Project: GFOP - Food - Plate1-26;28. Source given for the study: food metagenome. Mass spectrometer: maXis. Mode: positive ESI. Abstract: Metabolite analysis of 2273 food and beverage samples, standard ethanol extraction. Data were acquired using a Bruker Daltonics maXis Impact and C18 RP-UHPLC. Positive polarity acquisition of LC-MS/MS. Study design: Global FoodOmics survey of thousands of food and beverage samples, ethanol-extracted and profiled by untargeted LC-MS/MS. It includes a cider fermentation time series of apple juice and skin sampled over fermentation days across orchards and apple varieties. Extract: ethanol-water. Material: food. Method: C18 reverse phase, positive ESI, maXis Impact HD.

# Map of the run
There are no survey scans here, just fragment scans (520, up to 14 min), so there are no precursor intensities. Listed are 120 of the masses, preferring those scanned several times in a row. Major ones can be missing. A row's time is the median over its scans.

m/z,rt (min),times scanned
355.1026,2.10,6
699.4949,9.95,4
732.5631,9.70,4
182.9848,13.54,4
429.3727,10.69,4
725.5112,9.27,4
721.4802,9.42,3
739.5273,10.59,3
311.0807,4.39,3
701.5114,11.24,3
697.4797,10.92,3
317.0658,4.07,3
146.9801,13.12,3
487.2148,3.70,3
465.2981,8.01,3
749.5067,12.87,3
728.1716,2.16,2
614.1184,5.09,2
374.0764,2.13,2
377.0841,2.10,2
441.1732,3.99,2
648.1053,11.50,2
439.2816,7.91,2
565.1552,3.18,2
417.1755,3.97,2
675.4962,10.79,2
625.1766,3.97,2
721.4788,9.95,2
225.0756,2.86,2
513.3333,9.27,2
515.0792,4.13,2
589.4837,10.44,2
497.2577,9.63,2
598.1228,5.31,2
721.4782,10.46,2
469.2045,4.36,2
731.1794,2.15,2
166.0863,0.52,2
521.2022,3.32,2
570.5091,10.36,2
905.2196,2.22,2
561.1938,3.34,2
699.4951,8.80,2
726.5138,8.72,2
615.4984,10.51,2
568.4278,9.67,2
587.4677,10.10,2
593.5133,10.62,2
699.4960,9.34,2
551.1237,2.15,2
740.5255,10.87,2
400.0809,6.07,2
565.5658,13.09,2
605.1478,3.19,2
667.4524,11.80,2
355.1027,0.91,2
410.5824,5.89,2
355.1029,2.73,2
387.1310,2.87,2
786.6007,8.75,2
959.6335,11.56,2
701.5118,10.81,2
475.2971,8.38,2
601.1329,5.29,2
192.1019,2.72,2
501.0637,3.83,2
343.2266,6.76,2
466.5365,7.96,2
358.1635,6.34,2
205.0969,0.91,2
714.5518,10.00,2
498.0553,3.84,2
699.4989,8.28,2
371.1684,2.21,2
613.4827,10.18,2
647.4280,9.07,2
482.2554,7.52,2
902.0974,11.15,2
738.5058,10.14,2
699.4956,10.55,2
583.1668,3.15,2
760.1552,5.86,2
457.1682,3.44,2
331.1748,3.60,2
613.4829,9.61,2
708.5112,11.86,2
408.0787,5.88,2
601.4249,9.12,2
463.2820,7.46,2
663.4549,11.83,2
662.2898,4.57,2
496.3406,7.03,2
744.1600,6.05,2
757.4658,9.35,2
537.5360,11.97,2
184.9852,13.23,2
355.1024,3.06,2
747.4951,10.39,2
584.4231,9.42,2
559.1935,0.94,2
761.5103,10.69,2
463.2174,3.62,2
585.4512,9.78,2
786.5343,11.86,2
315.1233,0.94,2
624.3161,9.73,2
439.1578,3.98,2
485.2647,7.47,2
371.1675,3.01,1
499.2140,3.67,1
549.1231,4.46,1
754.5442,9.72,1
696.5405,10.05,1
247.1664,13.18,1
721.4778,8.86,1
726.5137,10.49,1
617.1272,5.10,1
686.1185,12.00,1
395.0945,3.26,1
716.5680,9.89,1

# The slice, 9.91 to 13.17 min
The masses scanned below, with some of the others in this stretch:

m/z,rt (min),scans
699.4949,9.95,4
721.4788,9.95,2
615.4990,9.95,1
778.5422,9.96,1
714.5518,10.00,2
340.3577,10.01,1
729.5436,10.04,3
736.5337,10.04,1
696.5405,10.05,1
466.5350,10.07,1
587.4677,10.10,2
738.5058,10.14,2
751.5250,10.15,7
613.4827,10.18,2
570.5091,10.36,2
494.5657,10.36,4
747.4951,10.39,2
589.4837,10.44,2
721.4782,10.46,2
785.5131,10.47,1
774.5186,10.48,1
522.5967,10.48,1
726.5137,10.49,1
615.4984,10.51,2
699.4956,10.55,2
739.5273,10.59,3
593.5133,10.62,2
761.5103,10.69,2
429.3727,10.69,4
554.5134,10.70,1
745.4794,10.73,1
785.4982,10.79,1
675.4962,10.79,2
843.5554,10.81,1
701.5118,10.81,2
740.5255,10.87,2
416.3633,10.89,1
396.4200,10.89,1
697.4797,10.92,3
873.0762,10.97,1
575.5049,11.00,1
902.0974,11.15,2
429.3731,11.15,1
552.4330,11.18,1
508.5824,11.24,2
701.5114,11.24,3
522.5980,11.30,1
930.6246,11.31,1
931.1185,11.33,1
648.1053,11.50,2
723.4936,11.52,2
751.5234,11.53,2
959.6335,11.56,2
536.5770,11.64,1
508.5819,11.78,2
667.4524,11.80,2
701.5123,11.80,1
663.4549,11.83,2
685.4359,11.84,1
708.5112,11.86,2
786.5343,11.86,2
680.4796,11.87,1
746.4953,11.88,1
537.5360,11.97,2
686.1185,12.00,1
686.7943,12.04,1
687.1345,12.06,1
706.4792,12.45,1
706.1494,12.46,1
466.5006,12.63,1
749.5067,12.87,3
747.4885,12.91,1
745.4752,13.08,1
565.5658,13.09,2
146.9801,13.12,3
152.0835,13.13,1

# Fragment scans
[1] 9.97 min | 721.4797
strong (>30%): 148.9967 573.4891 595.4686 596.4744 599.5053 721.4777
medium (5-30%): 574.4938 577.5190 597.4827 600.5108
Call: Ion C39H71NaO8P+, likely [M+Na]+ of C39H71O8P; structure open.
Assigned peaks:
- m/z 148.9967 C2H7NaO4P+
- m/z 573.4891 C37H65O4+
- m/z 577.5190 C37H69O4+
- m/z 721.4777 C39H71NaO8P+ (precursor)

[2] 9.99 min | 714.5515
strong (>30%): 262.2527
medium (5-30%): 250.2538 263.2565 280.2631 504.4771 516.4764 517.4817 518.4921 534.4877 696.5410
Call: Tentatively the lipid HexCer 34:2;O3 (C40H75NO9, [M+H]+).
Assigned peaks:
- m/z 250.2538 C17H32N+
- m/z 262.2527 C18H32N+
- m/z 280.2631 C18H34NO+
- m/z 504.4771 C33H62NO2+
- m/z 516.4764 C34H62NO2+
- m/z 518.4921 C34H64NO2+
- m/z 534.4877 C34H64NO3+
- m/z 696.5410 C40H74NO8+

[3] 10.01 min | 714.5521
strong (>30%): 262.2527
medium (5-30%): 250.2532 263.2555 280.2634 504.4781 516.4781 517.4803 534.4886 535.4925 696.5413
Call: Tentatively the lipid HexCer 34:2;O3 (C40H75NO9, [M+H]+).
Assigned peaks:
- m/z 250.2532 C17H32N+
- m/z 262.2527 C18H32N+
- m/z 280.2634 C18H34NO+
- m/z 504.4781 C33H62NO2+
- m/z 516.4781 C34H62NO2+
- m/z 534.4886 C34H64NO3+
- m/z 696.5413 C40H74NO8+

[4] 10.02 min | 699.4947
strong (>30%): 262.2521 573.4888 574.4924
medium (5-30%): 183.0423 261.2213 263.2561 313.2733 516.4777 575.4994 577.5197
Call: Comes out with scan 1, and together they fit one molecule, C39H71O8P, as [M+Na]+ there and [M+H]+ here. CCC=CCC=CCC=CCCCCCCCC(=O)OC(COC(=O)CCCCCCCCCCCCCCC)COP(=O)(O)OCC or a close isomer (C39H71O8P, [M+H]+).

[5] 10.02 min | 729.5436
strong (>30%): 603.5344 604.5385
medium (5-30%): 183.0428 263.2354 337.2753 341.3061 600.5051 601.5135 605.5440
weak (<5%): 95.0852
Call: [M+H]+ of C41H77O8P; a weak lead is CCCCCC=CCC=CCCCCCCCC(=O)OC(COC(=O)CCCCCCCCCCCCCCCCC)COP(=O)(O)OCC or something close to it.
Assigned peaks:
- m/z 341.3061 C21H41O3+
- m/z 603.5344 C39H71O4+

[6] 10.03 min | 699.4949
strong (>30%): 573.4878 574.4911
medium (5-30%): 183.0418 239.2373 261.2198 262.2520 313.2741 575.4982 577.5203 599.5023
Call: Comes out with scan 1, and the two masses fit one molecule, C39H71O8P, as [M+Na]+ there and [M+H]+ here. [M+H]+ of C39H71O8P; a weak lead is CCC=CCC=CCC=CCCCCCCCC(=O)OC(COC(=O)CCCCCCCCCCCCCCC)COP(=O)(O)OCC or something close to it. Class: Glycerophospholipids.
Assigned peaks:
- m/z 183.0418 C5H12O5P+
- m/z 239.2373 C16H31O+
- m/z 313.2741 C19H37O3+
- m/z 573.4878 C37H65O4+
- m/z 577.5203 C37H69O4+
- m/z 599.5023 C39H67O4+

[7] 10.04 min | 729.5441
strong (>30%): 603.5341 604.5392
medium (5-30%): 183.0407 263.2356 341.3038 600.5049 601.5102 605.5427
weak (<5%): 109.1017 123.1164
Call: [M+H]+ of C41H77O8P; a weak lead is CCCCCC=CCC=CCCCCCCCC(=O)OC(COC(=O)CCCCCCCCCCCCCCCCC)COP(=O)(O)OCC or something close to it.
Assigned peaks:
- m/z 109.1017 C8H13+
- m/z 123.1164 C9H15+
- m/z 183.0407 C5H12O5P+
- m/z 341.3038 C21H41O3+
- m/z 603.5341 C39H71O4+

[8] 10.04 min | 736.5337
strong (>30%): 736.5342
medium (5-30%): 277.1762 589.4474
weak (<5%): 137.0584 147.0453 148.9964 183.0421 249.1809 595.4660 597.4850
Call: Elutes with scan 2, and the two masses fit one molecule, C40H75NO9, as [M+H]+ there and [M+Na]+ here. Going by this scan only: Tentative composition C42H74NO9+. This scan alone may not settle the call.

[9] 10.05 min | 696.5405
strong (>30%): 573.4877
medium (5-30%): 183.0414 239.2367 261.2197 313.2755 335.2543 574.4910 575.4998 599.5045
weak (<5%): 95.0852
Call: Comes out with scan 2, and together they fit one molecule, C40H75NO9, as [M+H]+ there and [M+H-H2O]+ here. That would make the ion C40H74NO8+.
Assigned peaks:
- m/z 95.0852 C7H11+
- m/z 239.2367 C16H31O+
- m/z 573.4877 C37H65O4+
- m/z 599.5045 C39H67O4+

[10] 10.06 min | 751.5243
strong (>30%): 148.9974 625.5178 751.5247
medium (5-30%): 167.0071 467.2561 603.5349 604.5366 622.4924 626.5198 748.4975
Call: Ion C41H77NaO8P+, likely [M+Na]+ of C41H77O8P; structure open. Class: Glycerophospholipids.
Assigned peaks:
- m/z 148.9974 C2H7NaO4P+
- m/z 167.0071 C2H9NaO5P+
- m/z 603.5349 C39H71O4+
- m/z 751.5247 C41H77NaO8P+ (precursor)

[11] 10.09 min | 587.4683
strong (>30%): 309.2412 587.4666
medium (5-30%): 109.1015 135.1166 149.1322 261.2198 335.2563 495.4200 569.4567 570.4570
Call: Ion formula C37H63O5+; adduct and structure open. Class: Glycerolipids.
Assigned peaks:
- m/z 109.1015 C8H13+
- m/z 135.1166 C10H15+
- m/z 149.1322 C11H17+
- m/z 495.4200 C34H55O2+
- m/z 569.4567 C37H61O4+
- m/z 587.4666 C37H63O5+ (precursor)

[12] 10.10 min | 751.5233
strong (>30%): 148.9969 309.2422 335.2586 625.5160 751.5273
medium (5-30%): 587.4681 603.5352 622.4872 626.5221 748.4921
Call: Likely CCCCCC=CCC=CCCCCCCCC(=O)OC(COC(=O)CCCCCCCCCCCCCCCCC)COP(=O)(O)OCC or a close isomer (C41H77O8P, [M+Na]+).
Candidates for C41H77O8P [M+Na]+, with the chance of each:
- CCCCCC=CCC=CCCCCCCCC(=O)OC(COC(=O)CCCCCCCCCCCCCCCCC)COP(=O)(O)OCC 0.16
- CCCCCCCCC=CCCCCCCCC(=O)OCC(COP(=O)(O)OCC)OC(=O)CCCCCCCC=CCCCCCCCC 0.16
- CCCCCC=CCC=CCCCCCCCCCCCC(=O)OC(COC(=O)CCCCCCCCCCCCC)COP(=O)(O)OCC 0.04
- CCCC=CCC=CCCCCCCCC(=O)OC(COC(=O)CCCCCCCCCCCCCCCCCCC)COP(=O)(O)OCC 0.03
- CCCCC=CCC=CCCCCCCCC(=O)OC(COC(=O)CCCCCCCCCCCCCCCCCC)COP(=O)(O)OCC 0.03
- other 0.58
Assigned peaks:
- m/z 148.9969 C2H7NaO4P+
- m/z 309.2422 C19H33O3+
- m/z 335.2586 C21H35O3+
- m/z 587.4681 C37H63O5+
- m/z 603.5352 C39H71O4+
- m/z 751.5273 C41H77NaO8P+ (precursor)

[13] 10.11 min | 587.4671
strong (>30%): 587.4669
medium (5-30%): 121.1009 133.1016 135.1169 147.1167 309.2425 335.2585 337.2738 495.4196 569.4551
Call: Ion formula C37H63O5+; adduct and structure open. Class: Glycerolipids.
Assigned peaks:
- m/z 121.1009 C9H13+
- m/z 133.1016 C10H13+
- m/z 135.1169 C10H15+
- m/z 147.1167 C11H15+
- m/z 309.2425 C19H33O3+
- m/z 335.2585 C21H35O3+
- m/z 337.2738 C21H37O3+
- m/z 495.4196 C34H55O2+
- m/z 569.4551 C37H61O4+
- m/z 587.4669 C37H63O5+ (precursor)

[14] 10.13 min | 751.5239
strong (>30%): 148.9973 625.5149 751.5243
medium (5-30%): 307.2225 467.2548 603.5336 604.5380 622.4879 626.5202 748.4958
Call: Ion C41H77NaO8P+, likely [M+Na]+ of C41H77O8P; structure open. Class: Glycerophospholipids.
Assigned peaks:
- m/z 148.9973 C2H7NaO4P+
- m/z 751.5243 C41H77NaO8P+ (precursor)

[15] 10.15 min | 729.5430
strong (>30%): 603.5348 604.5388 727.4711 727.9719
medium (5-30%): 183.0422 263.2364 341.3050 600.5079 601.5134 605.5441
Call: [M+H]+ of C41H77O8P; a weak lead is CCCCCC=CCC=CCCCCCCCC(=O)OC(COC(=O)CCCCCCCCCCCCCCCCC)COP(=O)(O)OCC or something close to it.

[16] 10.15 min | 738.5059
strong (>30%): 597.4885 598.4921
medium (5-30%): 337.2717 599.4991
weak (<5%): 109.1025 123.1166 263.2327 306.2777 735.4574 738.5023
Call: PE 36:5, C41H72NO8P, [M+H]+; phosphatidylethanolamine by its class-specific fragments.
Assigned peaks:
- m/z 597.4885 C39H65O4+
- m/z 738.5023 C41H73NO8P+ (precursor)

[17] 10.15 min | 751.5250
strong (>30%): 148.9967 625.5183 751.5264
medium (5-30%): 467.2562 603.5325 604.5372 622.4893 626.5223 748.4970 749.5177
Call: Ion C41H77NaO8P+, likely [M+Na]+ of C41H77O8P; structure open. Class: Glycerophospholipids.
Assigned peaks:
- m/z 148.9967 C2H7NaO4P+
- m/z 603.5325 C37H72NaO4+
- m/z 751.5264 C41H77NaO8P+ (precursor)

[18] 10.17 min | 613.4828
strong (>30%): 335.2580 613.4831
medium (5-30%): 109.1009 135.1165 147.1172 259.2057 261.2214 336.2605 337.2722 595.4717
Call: Ion formula C39H65O5+; adduct and structure open. Class: Glycerolipids.
Assigned peaks:
- m/z 109.1009 C8H13+
- m/z 135.1165 C10H15+
- m/z 147.1172 C11H15+
- m/z 259.2057 C18H27O+
- m/z 261.2214 C18H29O+
- m/z 335.2580 C21H35O3+
- m/z 595.4717 C39H63O4+
- m/z 613.4831 C39H65O5+ (precursor)

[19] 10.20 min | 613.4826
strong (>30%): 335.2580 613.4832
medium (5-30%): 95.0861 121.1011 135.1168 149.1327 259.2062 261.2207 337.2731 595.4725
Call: Ion formula C39H65O5+; adduct and structure open. Class: Glycerolipids.
Assigned peaks:
- m/z 95.0861 C7H11+
- m/z 121.1011 C9H13+
- m/z 135.1168 C10H15+
- m/z 149.1327 C11H17+
- m/z 259.2062 C18H27O+
- m/z 261.2207 C18H29O+
- m/z 335.2580 C21H35O3+
- m/z 337.2731 C21H37O3+
- m/z 595.4725 C39H63O4+
- m/z 613.4832 C39H65O5+ (precursor)

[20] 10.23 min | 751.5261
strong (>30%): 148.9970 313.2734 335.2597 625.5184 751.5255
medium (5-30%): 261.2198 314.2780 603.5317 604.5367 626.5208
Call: Ion C41H77NaO8P+, likely [M+Na]+ of C41H77O8P; structure open. This scan alone may not settle the call.
Assigned peaks:
- m/z 148.9970 C2H7NaO4P+
- m/z 261.2198 C16H30NaO+
- m/z 313.2734 C19H37O3+
- m/z 603.5317 C37H72NaO4+
- m/z 751.5255 C41H77NaO8P+ (precursor)

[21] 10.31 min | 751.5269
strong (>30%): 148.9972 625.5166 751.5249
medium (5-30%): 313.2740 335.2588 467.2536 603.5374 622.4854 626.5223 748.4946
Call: Ion C41H77NaO8P+, likely [M+Na]+ of C41H77O8P; structure open. Class: Glycerophospholipids.
Assigned peaks:
- m/z 148.9972 C2H7NaO4P+
- m/z 313.2740 C19H37O3+
- m/z 335.2588 C21H35O3+
- m/z 467.2536 C23H41NaO6P+
- m/z 751.5249 C41H77NaO8P+ (precursor)

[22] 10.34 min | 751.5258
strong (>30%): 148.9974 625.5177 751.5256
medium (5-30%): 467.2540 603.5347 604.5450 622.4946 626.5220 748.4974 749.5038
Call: Ion C41H77NaO8P+, likely [M+Na]+ of C41H77O8P; structure open. Class: Glycerophospholipids.
Assigned peaks:
- m/z 148.9974 C2H7NaO4P+
- m/z 467.2540 C23H41NaO6P+
- m/z 603.5347 C39H71O4+
- m/z 751.5256 C41H77NaO8P+ (precursor)

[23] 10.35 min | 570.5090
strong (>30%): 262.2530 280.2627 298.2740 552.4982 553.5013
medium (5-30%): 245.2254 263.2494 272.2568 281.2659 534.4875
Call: Ion C34H68NO5+, likely [M+H]+ of C34H67NO5; structure open.
Assigned peaks:
- m/z 245.2254 C18H29+
- m/z 262.2530 C18H32N+
- m/z 280.2627 C18H34NO+
- m/z 298.2740 C18H36NO2+
- m/z 534.4875 C34H64NO3+
- m/z 552.4982 C34H66NO4+

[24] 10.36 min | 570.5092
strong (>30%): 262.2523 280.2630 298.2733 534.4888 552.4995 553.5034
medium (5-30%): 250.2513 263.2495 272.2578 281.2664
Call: Ion C34H68NO5+, likely [M+H]+ of C34H67NO5; structure open.
Assigned peaks:
- m/z 262.2523 C18H32N+
- m/z 272.2578 C16H34NO2+
- m/z 280.2630 C18H34NO+
- m/z 298.2733 C18H36NO2+
- m/z 534.4888 C34H64NO3+
- m/z 552.4995 C34H66NO4+

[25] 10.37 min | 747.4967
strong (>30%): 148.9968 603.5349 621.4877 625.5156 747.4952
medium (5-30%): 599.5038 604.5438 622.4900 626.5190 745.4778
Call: Ion C41H73NaO8P+, likely [M+Na]+ of C41H73O8P; structure open. Class: Glycerophospholipids.
Assigned peaks:
- m/z 148.9968 C2H7NaO4P+
- m/z 599.5038 C39H67O4+
- m/z 603.5349 C39H71O4+
- m/z 604.5438 C39H72O4+•
- m/z 625.5156 C39H70NaO4+
- m/z 747.4952 C41H73NaO8P+ (precursor)

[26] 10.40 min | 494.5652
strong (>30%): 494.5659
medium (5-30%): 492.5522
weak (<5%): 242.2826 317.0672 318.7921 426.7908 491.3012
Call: Ion formula C34H72N+; adduct and structure open. This scan alone may not settle the call.

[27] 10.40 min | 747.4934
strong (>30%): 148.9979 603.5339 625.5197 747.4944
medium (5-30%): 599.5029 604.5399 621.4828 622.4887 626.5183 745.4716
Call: Ion C41H73NaO8P+, likely [M+Na]+ of C41H73O8P; structure open. Class: Glycerophospholipids.
Assigned peaks:
- m/z 148.9979 C2H7NaO4P+
- m/z 747.4944 C41H73NaO8P+ (precursor)

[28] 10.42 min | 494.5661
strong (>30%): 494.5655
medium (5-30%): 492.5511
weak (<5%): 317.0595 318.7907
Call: Ion formula C34H72N+; adduct and structure open.

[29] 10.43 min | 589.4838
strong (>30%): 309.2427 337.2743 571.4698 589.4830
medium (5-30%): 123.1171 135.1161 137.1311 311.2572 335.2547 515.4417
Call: Ion C37H65O5+, likely [M+H]+ of C37H64O5; structure open.

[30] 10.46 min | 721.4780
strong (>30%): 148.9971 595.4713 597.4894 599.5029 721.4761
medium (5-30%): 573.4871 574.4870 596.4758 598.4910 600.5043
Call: Ion C39H71NaO8P+, likely [M+Na]+ of C39H71O8P; structure open. Class: Glycerophospholipids.
Assigned peaks:
- m/z 148.9971 C2H7NaO4P+
- m/z 721.4761 C39H71NaO8P+ (precursor)

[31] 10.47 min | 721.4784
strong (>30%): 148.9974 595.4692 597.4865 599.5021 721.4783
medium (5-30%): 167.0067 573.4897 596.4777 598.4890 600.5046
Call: CCC=CCC=CCC=CCCCCCCCC(=O)OC(COC(=O)CCCCCCCCCCCCCCC)COP(=O)(O)OCC or a close isomer (C39H71O8P, [M+Na]+). Class: Glycerophospholipids.
Candidates for C39H71O8P [M+Na]+, with the chance of each:
- CCC=CCC=CCC=CCCCCCCCC(=O)OC(COC(=O)CCCCCCCCCCCCCCC)COP(=O)(O)OCC 0.37
- CCCC=CCC=CCCCCCCCC(=O)OC(COC(=O)CCCCCCCC=CCCCCCCCC)COP(=O)(O)OCC 0.04
- CCC=CCC=CCC=CCCCCCCCCCC(=O)OC(COC(=O)CCCCCCCCCCCCC)COP(=O)(O)OCC 0.03
- other 0.56
Assigned peaks:
- m/z 148.9974 C2H7NaO4P+
- m/z 597.4865 C37H66NaO4+
- m/z 599.5021 C37H68NaO4+
- m/z 721.4783 C39H71NaO8P+ (precursor)

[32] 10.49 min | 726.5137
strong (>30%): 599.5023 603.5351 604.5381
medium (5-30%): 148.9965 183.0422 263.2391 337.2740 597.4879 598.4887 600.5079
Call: [M+H]+ of C41H73O8P; a weak lead is CCC=CCC=CCC=CCCCCCC(=O)OC(COC(=O)CCCCCCCCCC=CCCCCCCCC)COP(=O)(O)OCC or something close to it. What was isolated is the M+1 isotope of that ion.

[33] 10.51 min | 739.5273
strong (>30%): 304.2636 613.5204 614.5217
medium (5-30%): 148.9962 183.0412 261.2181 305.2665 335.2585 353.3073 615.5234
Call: Ion C42H76O8P+, likely [M+H]+ of C42H75O8P; structure open.

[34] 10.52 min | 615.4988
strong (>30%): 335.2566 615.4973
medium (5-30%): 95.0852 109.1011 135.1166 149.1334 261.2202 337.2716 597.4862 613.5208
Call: Ion formula C39H67O5+; adduct and structure open.

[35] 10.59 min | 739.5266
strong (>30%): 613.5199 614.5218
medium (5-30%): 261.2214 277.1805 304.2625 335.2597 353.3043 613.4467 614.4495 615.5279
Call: Ion C42H76O8P+, likely [M+H]+ of C42H75O8P; structure open. Class: Glycerophospholipids.
Candidates for C42H75O8P [M+H]+, with the chance of each:
- CCC=CCC=CCC=CCCCCCCCC(=O)OC(COC(=O)CCCCCCCC=CCCCCCCCCC)COP(=O)(O)OCC 0.43
- CCC=CCC=CCC=CCCCCCCCC(=O)OCC(COP(=O)(O)OCC)OC(=O)CCCCCCCC=CCCCCCCCCC (in silico) 0.06
- other 0.51
Assigned peaks:
- m/z 261.2214 C18H29O+
- m/z 277.1805 C17H25O3+
- m/z 353.3043 C22H41O3+
- m/z 613.5199 C40H69O4+

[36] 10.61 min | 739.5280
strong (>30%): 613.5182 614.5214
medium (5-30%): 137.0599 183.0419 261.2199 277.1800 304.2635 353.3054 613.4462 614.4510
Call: Ion C42H76O8P+, likely [M+H]+ of C42H75O8P; structure open. Class: Glycerophospholipids.
Candidates for C42H75O8P [M+H]+, with the chance of each:
- CCC=CCC=CCC=CCCCCCCCC(=O)OC(COC(=O)CCCCCCCC=CCCCCCCCCC)COP(=O)(O)OCC 0.43
- CCC=CCC=CCC=CCCCCCCCC(=O)OCC(COP(=O)(O)OCC)OC(=O)CCCCCCCC=CCCCCCCCCC (in silico) 0.06
- other 0.51
Assigned peaks:
- m/z 137.0599 C8H9O2+
- m/z 183.0419 C5H12O5P+
- m/z 277.1800 C17H25O3+
- m/z 353.3054 C22H41O3+
- m/z 613.5182 C40H69O4+

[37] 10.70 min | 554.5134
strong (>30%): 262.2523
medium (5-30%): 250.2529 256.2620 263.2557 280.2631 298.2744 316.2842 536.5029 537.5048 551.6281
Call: Ion formula C34H68NO4+; adduct and structure open.
Assigned peaks:
- m/z 250.2529 C17H32N+
- m/z 262.2523 C18H32N+
- m/z 280.2631 C18H34NO+
- m/z 298.2744 C18H36NO2+
- m/z 316.2842 C18H38NO3+
- m/z 536.5029 C34H66NO3+

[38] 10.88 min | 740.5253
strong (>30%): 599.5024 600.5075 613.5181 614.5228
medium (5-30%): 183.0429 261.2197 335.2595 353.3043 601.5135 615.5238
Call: Level 3: PE 36:4 | C41H74NO8P | [M+H]+.
Assigned peaks:
- m/z 353.3043 C22H41O3+
- m/z 599.5024 C39H67O4+
- m/z 613.5181 C40H69O4+

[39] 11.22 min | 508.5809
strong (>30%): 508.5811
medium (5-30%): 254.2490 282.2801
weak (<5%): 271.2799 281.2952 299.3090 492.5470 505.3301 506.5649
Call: Tentative composition C35H74N+. This scan alone may not settle the call.

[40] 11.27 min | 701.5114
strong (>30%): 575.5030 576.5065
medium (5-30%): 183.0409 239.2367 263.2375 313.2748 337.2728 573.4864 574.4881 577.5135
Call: [M+H]+ of C39H73O8P; a weak lead is 1-palmitoyl-2-linoleoyl-glycero-3-phosphoethanol, CCCCCC=CCC=CCCCCCCCC(=O)OC(COC(=O)CCCCCCCCCCCCCCC)COP(=O)(O)OCC or something close to it. Class: Glycerophospholipids.
Assigned peaks:
- m/z 183.0409 C5H12O5P+
- m/z 239.2367 C16H31O+
- m/z 263.2375 C18H31O+
- m/z 337.2728 C21H37O3+
- m/z 573.4864 C37H65O4+
- m/z 575.5030 C37H67O4+

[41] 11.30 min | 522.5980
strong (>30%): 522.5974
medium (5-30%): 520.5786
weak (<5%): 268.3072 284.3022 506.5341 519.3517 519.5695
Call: Ion formula C36H76N+; adduct and structure open. This scan alone may not settle the call.

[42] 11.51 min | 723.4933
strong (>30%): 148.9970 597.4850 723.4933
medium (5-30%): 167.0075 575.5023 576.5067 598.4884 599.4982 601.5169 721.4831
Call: [M+Na]+ of C39H73O8P; a weak lead is CCCCCC=CCC=CCCCCCCCC(=O)OCC(COP(=O)(O)OCC)OC(=O)CCCCCCCCCCCCCCC or something close to it. Class: Glycerophospholipids.
Assigned peaks:
- m/z 148.9970 C2H7NaO4P+
- m/z 167.0075 C2H9NaO5P+
- m/z 601.5169 C37H70NaO4+
- m/z 723.4933 C39H73NaO8P+ (precursor)

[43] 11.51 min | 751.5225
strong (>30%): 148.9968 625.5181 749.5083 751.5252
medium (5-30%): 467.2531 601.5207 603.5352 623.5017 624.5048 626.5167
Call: Ion C41H77NaO8P+, likely [M+Na]+ of C41H77O8P; structure open. Class: Glycerophospholipids.
Assigned peaks:
- m/z 148.9968 C2H7NaO4P+
- m/z 467.2531 C23H41NaO6P+
- m/z 601.5207 C39H69O4+
- m/z 603.5352 C39H71O4+
- m/z 751.5252 C41H77NaO8P+ (precursor)

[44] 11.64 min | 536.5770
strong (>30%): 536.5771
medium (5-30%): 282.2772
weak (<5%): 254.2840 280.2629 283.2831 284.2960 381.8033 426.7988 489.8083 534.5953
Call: Ion formula C36H74NO+; adduct and structure open. This scan alone may not settle the call.

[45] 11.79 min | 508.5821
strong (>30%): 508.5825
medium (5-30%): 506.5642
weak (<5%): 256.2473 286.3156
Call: Tentative composition C35H74N+.

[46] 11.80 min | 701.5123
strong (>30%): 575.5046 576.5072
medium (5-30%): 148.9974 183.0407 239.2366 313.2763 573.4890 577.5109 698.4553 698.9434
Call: [M+H]+ of C39H73O8P; a weak lead is 1-palmitoyl-2-linoleoyl-glycero-3-phosphoethanol, CCCCCC=CCC=CCCCCCCCC(=O)OC(COC(=O)CCCCCCCCCCCCCCC)COP(=O)(O)OCC or something close to it. Class: Glycerophospholipids. This scan alone may not settle the call.
Assigned peaks:
- m/z 183.0407 C5H12O5P+
- m/z 239.2366 C16H31O+
- m/z 573.4890 C37H65O4+
- m/z 575.5046 C37H67O4+

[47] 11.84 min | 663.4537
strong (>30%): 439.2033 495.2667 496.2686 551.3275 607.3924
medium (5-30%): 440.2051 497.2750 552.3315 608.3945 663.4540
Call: [M+H]+ of Tris(2,4-di-tert-butylphenyl)phosphate (C42H63O4P); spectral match. CC(C)(C)c1ccc(OP(=O)(Oc2ccc(C(C)(C)C)cc2C(C)(C)C)Oc2ccc(C(C)(C)C)cc2C(C)(C)C)c(C(C)(C)C)c1 Regioisomers cannot be ruled out by MS2. Compound class: Organic phosphoric acids and derivatives.
Assigned peaks:
- m/z 439.2033 C26H32O4P+
- m/z 495.2667 C30H40O4P+
- m/z 551.3275 C34H48O4P+
- m/z 607.3924 C38H56O4P+
- m/z 663.4540 C42H64O4P+ (precursor)

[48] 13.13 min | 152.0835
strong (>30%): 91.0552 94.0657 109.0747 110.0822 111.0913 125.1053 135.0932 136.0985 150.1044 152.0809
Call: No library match. No formula scored well.

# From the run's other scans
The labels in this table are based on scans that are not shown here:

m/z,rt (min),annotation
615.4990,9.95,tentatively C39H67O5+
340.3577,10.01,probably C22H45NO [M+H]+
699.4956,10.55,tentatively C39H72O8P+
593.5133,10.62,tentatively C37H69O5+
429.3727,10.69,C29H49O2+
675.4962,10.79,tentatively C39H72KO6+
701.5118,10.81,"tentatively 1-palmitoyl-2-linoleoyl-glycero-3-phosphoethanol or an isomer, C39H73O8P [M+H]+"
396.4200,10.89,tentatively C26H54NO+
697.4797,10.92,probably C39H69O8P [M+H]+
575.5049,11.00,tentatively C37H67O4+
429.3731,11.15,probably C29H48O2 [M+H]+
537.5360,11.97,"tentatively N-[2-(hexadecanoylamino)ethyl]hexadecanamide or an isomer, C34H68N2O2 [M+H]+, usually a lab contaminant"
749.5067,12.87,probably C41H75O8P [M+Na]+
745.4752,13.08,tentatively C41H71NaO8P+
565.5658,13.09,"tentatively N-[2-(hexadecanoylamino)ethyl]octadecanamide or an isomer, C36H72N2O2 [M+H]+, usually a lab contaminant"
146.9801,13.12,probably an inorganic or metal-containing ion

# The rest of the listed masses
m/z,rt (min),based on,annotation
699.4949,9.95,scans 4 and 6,"likely CCC=CCC=CCC=CCCCCCCCC(=O)OC(COC(=O)CCCCCCCCCCCCCCC)COP(=O)(O)OCC or an isomer, C39H71O8P [M+H]+"
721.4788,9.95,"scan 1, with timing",probably [M+Na]+ of the molecule that gives 699.4949 (C39H71O8P)
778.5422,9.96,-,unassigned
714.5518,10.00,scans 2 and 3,"tentatively HexCer 34:2;O3, C40H75NO9 [M+H]+"
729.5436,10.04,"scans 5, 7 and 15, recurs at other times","tentatively CCCCCC=CCC=CCCCCCCCC(=O)OC(COC(=O)CCCCCCCCCCCCCCCCC)COP(=O)(O)OCC or an isomer, C41H77O8P [M+H]+ (perhaps background, or a peak's tail)"
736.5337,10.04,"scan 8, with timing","tentatively C42H74NO9+, though it may just be [M+Na]+ of the molecule that gives 714.5518 (tentatively HexCer 34:2;O3)"
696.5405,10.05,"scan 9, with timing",probably [M+H-H2O]+ of the molecule that gives 714.5518 (tentatively HexCer 34:2;O3)
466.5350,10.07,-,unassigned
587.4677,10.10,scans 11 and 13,C37H63O5+
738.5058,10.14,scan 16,"PE 36:5, C41H72NO8P [M+H]+"
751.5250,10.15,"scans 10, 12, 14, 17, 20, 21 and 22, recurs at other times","likely CCCCCC=CCC=CCCCCCCCC(=O)OC(COC(=O)CCCCCCCCCCCCCCCCC)COP(=O)(O)OCC or an isomer, C41H77O8P [M+Na]+ (perhaps background, or a peak's tail)"
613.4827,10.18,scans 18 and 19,C39H65O5+
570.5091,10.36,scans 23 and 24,probably C34H67NO5 [M+H]+
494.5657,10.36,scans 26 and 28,probably C34H72N+
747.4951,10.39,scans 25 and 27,probably C41H73O8P [M+Na]+
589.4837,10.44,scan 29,probably C37H64O5 [M+H]+
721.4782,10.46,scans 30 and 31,"CCC=CCC=CCC=CCCCCCCCC(=O)OC(COC(=O)CCCCCCCCCCCCCCC)COP(=O)(O)OCC or an isomer, C39H71O8P [M+Na]+"
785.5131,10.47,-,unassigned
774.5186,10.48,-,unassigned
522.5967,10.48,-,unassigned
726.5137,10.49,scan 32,perhaps an isotope peak of C41H74O8P+
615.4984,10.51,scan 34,probably C39H67O5+
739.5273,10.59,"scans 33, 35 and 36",probably C42H75O8P [M+H]+
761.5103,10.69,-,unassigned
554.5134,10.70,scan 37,C34H68NO4+
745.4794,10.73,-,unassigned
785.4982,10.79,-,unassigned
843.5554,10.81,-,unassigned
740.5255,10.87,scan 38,"PE 36:4, C41H74NO8P [M+H]+"
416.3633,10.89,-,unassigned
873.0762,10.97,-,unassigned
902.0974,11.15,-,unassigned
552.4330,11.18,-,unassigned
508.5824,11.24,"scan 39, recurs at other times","tentatively C35H74N+ (perhaps background, or a peak's tail)"
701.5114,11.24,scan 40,"tentatively 1-palmitoyl-2-linoleoyl-glycero-3-phosphoethanol or an isomer, C39H73O8P [M+H]+"
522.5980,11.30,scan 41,probably C36H76N+
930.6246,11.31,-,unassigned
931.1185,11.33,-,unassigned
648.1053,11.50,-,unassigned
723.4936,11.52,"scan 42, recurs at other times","tentatively CCCCCC=CCC=CCCCCCCCC(=O)OCC(COP(=O)(O)OCC)OC(=O)CCCCCCCCCCCCCCC or an isomer, C39H73O8P [M+Na]+ (perhaps background, or a peak's tail)"
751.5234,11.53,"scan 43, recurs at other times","probably C41H77O8P [M+Na]+ (perhaps background, or a peak's tail)"
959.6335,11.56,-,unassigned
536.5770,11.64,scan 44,probably C36H74NO+
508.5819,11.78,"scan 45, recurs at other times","tentatively C35H74N+ (perhaps background, or a peak's tail)"
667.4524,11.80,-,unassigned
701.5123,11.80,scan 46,"tentatively 1-palmitoyl-2-linoleoyl-glycero-3-phosphoethanol or an isomer, C39H73O8P [M+H]+"
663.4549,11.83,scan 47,"putatively Tris(2,4-di-tert-butylphenyl)phosphate, C42H63O4P [M+H]+, usually a lab contaminant"
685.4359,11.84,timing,"probably [M+Na]+ of the molecule that gives 663.4549 (putatively Tris(2,4-di-tert-butylphenyl)phosphate), usually a lab contaminant"
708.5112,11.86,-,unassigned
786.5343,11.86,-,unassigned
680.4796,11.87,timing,"probably [M+NH4]+ of the molecule that gives 663.4549 (putatively Tris(2,4-di-tert-butylphenyl)phosphate), usually a lab contaminant"
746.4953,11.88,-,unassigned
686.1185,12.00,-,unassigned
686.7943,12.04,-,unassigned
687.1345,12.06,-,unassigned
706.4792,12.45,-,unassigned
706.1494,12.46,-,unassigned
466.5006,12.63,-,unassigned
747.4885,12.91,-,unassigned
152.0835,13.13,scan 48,unassigned

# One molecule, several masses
- At 9.95 min, 2 masses probably come from one molecule, likely CCC=CCC=CCC=CCCCCCCCC(=O)OC(COC(=O)CCCCCCCCCCCCCCC)COP(=O)(O)OCC or an isomer (C39H71O8P): 699.4949 [M+H]+ and 721.4788 [M+Na]+.
- At 10.00 min, 2 masses probably come from one molecule, tentatively HexCer 34:2;O3 (C40H75NO9): 714.5518 [M+H]+ and 696.5405 [M+H-H2O]+.
- At 11.83 min, 3 masses probably come from one molecule, putatively Tris(2,4-di-tert-butylphenyl)phosphate (C42H63O4P), usually a lab contaminant: 663.4549 [M+H]+, 685.4359 [M+Na]+ and 680.4796 [M+NH4]+.